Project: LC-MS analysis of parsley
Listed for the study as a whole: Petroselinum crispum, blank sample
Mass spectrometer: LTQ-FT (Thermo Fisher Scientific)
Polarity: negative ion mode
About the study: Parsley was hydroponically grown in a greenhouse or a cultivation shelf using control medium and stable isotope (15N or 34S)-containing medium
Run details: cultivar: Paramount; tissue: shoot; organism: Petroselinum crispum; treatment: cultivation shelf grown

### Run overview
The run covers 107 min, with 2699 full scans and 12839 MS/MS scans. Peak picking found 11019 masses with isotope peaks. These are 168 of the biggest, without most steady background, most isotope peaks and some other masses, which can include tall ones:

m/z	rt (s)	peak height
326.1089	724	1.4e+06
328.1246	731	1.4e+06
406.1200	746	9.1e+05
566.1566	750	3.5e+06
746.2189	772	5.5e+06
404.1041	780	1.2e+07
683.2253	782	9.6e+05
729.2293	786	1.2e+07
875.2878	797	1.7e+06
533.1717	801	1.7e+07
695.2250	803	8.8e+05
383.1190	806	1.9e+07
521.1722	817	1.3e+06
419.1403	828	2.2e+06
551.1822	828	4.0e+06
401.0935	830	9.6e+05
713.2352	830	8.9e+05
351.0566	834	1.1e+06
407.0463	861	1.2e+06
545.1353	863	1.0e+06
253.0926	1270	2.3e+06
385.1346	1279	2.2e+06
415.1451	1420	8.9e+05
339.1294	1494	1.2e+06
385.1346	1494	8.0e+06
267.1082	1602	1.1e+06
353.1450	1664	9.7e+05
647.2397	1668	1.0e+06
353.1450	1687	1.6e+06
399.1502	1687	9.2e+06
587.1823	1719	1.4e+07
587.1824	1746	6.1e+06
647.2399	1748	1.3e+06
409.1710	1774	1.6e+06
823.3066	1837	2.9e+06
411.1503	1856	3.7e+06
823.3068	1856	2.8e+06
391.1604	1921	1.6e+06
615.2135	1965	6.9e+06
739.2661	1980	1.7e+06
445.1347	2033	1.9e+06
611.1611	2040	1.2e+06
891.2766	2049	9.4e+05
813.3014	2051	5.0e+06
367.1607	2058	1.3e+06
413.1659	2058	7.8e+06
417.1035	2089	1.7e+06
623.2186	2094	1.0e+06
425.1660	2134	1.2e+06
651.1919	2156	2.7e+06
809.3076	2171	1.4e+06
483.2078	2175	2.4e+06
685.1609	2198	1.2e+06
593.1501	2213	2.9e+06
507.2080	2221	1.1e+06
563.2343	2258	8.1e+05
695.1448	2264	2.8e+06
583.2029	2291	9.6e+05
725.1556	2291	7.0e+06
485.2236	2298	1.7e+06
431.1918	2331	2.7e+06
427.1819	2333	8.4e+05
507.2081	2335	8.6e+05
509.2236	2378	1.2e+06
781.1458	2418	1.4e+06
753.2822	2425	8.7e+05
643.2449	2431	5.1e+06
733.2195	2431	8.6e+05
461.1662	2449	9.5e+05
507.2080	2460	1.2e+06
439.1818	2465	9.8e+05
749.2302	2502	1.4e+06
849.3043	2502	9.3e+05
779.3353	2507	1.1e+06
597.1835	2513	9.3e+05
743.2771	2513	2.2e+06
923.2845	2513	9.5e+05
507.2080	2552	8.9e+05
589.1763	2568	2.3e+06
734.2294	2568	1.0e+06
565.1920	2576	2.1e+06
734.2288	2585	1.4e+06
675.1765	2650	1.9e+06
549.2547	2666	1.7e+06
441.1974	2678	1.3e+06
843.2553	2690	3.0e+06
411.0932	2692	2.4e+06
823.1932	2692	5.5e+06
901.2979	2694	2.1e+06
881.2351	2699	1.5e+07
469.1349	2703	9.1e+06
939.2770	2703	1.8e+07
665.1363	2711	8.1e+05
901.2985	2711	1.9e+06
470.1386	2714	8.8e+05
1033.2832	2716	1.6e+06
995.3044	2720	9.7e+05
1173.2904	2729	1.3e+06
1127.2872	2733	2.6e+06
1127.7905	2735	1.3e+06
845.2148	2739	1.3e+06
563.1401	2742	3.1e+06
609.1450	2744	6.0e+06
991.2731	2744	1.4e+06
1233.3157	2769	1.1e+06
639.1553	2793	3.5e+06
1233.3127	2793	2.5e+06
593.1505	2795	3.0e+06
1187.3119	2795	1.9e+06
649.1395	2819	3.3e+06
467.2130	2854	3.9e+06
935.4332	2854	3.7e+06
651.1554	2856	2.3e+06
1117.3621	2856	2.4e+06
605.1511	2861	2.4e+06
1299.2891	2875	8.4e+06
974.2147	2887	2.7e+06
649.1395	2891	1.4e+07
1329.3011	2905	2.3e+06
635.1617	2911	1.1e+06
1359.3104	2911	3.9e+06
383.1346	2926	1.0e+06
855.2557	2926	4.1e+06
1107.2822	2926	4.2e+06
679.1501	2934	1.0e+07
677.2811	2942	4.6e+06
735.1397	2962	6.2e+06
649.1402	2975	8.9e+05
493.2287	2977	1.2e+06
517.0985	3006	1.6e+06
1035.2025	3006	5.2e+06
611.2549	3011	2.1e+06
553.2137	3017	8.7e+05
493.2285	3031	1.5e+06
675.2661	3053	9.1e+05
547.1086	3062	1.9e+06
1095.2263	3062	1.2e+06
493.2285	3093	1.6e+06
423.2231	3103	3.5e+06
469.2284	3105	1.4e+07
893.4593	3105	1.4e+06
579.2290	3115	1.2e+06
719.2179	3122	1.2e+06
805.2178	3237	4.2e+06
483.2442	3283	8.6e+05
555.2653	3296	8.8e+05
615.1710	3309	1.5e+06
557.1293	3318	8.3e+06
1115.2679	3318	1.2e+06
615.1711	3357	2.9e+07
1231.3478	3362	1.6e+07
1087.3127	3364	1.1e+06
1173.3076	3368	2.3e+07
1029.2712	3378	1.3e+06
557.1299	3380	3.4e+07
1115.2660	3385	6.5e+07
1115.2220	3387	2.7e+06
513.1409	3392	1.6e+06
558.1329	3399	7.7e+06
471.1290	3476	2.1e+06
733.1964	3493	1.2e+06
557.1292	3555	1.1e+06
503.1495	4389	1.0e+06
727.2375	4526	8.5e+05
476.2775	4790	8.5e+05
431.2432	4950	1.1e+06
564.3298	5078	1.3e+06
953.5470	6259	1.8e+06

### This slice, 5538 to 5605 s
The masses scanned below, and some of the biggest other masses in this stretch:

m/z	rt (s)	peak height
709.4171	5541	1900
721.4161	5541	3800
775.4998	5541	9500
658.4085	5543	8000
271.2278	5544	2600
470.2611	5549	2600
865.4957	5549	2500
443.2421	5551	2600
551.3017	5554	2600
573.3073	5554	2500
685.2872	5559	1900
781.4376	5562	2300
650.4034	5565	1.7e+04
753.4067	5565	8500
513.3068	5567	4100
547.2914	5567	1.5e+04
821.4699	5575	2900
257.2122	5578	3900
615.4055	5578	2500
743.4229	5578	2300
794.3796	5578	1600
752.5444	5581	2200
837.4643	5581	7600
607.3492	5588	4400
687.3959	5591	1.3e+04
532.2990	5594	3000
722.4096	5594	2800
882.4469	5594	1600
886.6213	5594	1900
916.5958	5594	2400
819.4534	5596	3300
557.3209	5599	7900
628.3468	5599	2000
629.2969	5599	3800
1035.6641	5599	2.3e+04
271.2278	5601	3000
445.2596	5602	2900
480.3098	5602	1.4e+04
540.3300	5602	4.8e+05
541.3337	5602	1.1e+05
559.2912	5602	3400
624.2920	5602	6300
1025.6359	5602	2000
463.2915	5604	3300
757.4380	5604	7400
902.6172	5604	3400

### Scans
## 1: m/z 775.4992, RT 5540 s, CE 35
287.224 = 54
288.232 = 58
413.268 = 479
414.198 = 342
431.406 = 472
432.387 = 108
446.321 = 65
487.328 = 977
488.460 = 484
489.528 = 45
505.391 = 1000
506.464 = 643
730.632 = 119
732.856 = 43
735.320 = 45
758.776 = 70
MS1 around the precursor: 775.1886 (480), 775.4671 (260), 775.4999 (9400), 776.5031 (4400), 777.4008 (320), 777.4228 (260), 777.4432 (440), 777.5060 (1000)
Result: Best ion formula, uncertain: C44H71O11-. (p = 0.66).
Peaks: 287.224: C16H31O4- | 413.268: C26H37O4- | 414.198: C31H26O-• | 487.328: C26H47O8- | 488.460: C33H60O2-• | 505.391: C31H53O5-

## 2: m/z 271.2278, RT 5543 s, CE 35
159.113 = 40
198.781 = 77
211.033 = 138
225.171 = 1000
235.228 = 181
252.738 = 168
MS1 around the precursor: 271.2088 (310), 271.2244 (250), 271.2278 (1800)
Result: Best ion formula, uncertain: C16H31O3-. Much of the strong signal is not assigned to this ion.

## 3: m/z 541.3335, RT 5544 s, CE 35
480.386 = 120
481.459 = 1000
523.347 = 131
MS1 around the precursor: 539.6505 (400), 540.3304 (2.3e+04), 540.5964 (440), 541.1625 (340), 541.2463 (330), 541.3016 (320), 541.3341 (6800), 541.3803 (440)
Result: Best ion formula, uncertain: C25H51NO9P-. What was isolated is the M+1 isotope of that ion.

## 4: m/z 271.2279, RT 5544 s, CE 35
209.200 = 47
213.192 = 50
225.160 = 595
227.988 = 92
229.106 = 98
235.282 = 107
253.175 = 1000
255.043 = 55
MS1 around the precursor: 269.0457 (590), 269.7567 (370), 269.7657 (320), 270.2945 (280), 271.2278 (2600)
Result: Best ion formula, uncertain: C16H31O3-. Much of the strong signal is not assigned to this ion.

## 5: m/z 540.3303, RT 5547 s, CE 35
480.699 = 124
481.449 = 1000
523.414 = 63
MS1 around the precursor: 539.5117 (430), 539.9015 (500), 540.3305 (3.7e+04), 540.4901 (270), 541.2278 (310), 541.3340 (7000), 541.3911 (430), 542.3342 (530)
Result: Ion formula C25H51NO9P-; adduct and structure open. This scan alone may not settle the call. Much of the strong signal is not assigned to this ion.

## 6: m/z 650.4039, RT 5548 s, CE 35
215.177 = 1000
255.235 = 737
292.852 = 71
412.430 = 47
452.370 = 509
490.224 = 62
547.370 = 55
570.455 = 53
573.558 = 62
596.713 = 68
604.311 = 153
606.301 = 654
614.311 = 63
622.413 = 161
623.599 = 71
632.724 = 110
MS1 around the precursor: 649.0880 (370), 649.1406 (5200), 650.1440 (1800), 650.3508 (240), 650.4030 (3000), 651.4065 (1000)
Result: Best ion formula, uncertain: C32H61NO10P-. Much of the strong signal is not assigned to this ion.

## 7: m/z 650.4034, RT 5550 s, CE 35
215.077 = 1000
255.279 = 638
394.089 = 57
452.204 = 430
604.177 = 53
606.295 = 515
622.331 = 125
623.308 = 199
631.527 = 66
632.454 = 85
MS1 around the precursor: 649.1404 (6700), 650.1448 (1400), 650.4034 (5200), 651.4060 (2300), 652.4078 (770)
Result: Best ion formula, uncertain: C32H61NO10P-. This scan alone may not settle the call. Much of the strong signal is not assigned to this ion.

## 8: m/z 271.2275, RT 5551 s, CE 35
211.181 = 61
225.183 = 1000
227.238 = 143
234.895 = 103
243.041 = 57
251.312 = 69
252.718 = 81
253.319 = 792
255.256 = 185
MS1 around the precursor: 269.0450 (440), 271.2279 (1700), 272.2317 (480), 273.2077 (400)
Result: Best ion formula, uncertain: C16H31O3-. Much of the strong signal is not assigned to this ion.

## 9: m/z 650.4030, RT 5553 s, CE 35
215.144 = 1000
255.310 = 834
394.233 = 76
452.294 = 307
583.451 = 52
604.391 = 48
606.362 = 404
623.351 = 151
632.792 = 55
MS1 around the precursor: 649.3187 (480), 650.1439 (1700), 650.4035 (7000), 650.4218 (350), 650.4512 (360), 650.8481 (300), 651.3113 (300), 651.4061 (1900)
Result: Best ion formula, uncertain: C32H61NO10P-. This scan alone may not settle the call. Much of the strong signal is not assigned to this ion.

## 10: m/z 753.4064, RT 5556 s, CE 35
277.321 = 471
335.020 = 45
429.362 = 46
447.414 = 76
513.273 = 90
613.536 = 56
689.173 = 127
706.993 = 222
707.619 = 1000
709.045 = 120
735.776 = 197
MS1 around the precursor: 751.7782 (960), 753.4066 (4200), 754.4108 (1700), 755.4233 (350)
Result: Best ion formula, uncertain: C39H61O14-. Much of the strong signal is not assigned to this ion.

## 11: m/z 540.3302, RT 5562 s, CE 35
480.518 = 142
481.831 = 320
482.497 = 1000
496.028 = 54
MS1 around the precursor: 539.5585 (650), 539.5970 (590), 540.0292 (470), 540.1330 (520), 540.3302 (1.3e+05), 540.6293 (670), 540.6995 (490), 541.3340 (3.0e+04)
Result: Ion formula C25H51NO9P-; adduct and structure open. This scan alone may not settle the call. Much of the strong signal is not assigned to this ion.

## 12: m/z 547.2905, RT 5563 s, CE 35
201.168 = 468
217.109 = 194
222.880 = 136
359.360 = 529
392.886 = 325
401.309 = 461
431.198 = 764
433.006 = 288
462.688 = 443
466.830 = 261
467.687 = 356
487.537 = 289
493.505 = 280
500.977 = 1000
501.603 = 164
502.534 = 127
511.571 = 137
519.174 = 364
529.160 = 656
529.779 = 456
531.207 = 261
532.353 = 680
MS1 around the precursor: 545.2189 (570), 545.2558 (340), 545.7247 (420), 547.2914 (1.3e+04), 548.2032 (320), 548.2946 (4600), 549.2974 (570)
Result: Best ion formula, uncertain: C30H43O9-. Much of the strong signal is not assigned to this ion.

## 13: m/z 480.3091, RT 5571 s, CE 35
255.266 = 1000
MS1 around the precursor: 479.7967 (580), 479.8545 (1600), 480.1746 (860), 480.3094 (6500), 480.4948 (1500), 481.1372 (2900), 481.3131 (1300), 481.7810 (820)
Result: Best ion formula, uncertain: C23H47NO7P-. This ion alone may not settle the call. Much of the strong signal is not assigned to this ion.

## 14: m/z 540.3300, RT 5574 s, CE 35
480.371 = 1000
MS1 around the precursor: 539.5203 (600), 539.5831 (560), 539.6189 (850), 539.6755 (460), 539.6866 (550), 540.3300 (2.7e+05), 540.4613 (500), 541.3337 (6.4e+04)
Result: Best ion formula, uncertain: C25H51NO9P-. This scan alone may not settle the call. Much of the strong signal is not assigned to this ion.

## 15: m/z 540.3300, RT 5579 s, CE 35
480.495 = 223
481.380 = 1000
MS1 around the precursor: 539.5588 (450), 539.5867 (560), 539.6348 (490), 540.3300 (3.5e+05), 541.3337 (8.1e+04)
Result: Best ion formula, uncertain: C25H51NO9P-. This scan alone may not settle the call. Much of the strong signal is not assigned to this ion.

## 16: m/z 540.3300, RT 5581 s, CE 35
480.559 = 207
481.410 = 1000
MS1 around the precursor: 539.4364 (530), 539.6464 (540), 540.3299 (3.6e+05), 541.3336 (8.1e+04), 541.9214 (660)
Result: Best ion formula, uncertain: C25H51NO9P-. This scan alone may not settle the call. Much of the strong signal is not assigned to this ion.

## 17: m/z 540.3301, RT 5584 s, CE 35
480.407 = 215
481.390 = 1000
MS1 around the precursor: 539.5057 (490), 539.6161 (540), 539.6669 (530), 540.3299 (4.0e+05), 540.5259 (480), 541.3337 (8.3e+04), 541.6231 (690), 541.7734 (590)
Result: Best ion formula, uncertain: C25H51NO9P-. This scan alone may not settle the call. Much of the strong signal is not assigned to this ion.

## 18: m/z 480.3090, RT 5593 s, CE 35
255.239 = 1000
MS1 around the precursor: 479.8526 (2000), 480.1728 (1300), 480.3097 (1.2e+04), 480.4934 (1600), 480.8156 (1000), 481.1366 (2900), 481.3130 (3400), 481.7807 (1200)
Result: Ion formula C23H47NO7P-; adduct and structure open. This scan alone may not settle the call. Much of the strong signal is not assigned to this ion.

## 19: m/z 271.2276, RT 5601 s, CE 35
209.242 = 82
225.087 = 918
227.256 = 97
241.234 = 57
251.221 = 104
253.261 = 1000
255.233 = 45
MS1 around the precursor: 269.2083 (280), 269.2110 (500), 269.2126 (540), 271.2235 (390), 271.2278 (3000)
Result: Best ion formula, uncertain: C16H31O3-. Much of the strong signal is not assigned to this ion.

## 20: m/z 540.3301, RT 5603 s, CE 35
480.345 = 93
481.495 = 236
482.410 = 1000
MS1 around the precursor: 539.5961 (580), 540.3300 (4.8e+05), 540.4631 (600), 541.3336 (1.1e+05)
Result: Best ion formula, uncertain: C25H51NO9P-. Much of the strong signal is not assigned to this ion.

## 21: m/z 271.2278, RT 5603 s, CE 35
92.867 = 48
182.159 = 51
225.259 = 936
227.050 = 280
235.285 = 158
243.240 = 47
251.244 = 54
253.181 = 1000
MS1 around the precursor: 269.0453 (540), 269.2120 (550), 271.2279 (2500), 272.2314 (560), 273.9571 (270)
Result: Ion formula C16H31O3-; adduct and structure open. This scan alone may not settle the call. Much of the strong signal is not assigned to this ion.

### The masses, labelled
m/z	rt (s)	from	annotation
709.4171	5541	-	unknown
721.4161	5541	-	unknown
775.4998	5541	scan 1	tentatively C44H71O11-
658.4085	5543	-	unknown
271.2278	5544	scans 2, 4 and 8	tentatively C16H31O3- (the spectrum may be mixed)
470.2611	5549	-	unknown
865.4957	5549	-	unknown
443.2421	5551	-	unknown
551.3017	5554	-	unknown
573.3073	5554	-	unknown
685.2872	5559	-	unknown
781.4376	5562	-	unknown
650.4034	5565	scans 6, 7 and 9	tentatively C32H61NO10P- (the spectrum may be mixed)
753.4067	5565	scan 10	tentatively C39H61O14- (the spectrum may be mixed)
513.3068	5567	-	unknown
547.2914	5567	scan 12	tentatively C30H43O9- (the spectrum may be mixed)
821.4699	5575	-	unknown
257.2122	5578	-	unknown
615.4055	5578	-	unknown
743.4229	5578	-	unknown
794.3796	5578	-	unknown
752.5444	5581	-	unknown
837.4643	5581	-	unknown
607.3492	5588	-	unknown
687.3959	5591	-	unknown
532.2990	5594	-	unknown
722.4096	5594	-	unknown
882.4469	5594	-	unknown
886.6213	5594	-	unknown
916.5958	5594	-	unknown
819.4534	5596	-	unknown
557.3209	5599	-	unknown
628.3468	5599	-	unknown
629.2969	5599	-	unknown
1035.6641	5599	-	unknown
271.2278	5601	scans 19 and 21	tentatively C16H31O3- (the spectrum may be mixed)
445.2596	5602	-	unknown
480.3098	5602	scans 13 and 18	tentatively C23H47NO7P- (the spectrum may be mixed)
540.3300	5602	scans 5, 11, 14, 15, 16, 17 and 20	probably C25H51NO9P- (the spectrum may be mixed)
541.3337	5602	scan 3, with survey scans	probably an isotope peak of 540.3300
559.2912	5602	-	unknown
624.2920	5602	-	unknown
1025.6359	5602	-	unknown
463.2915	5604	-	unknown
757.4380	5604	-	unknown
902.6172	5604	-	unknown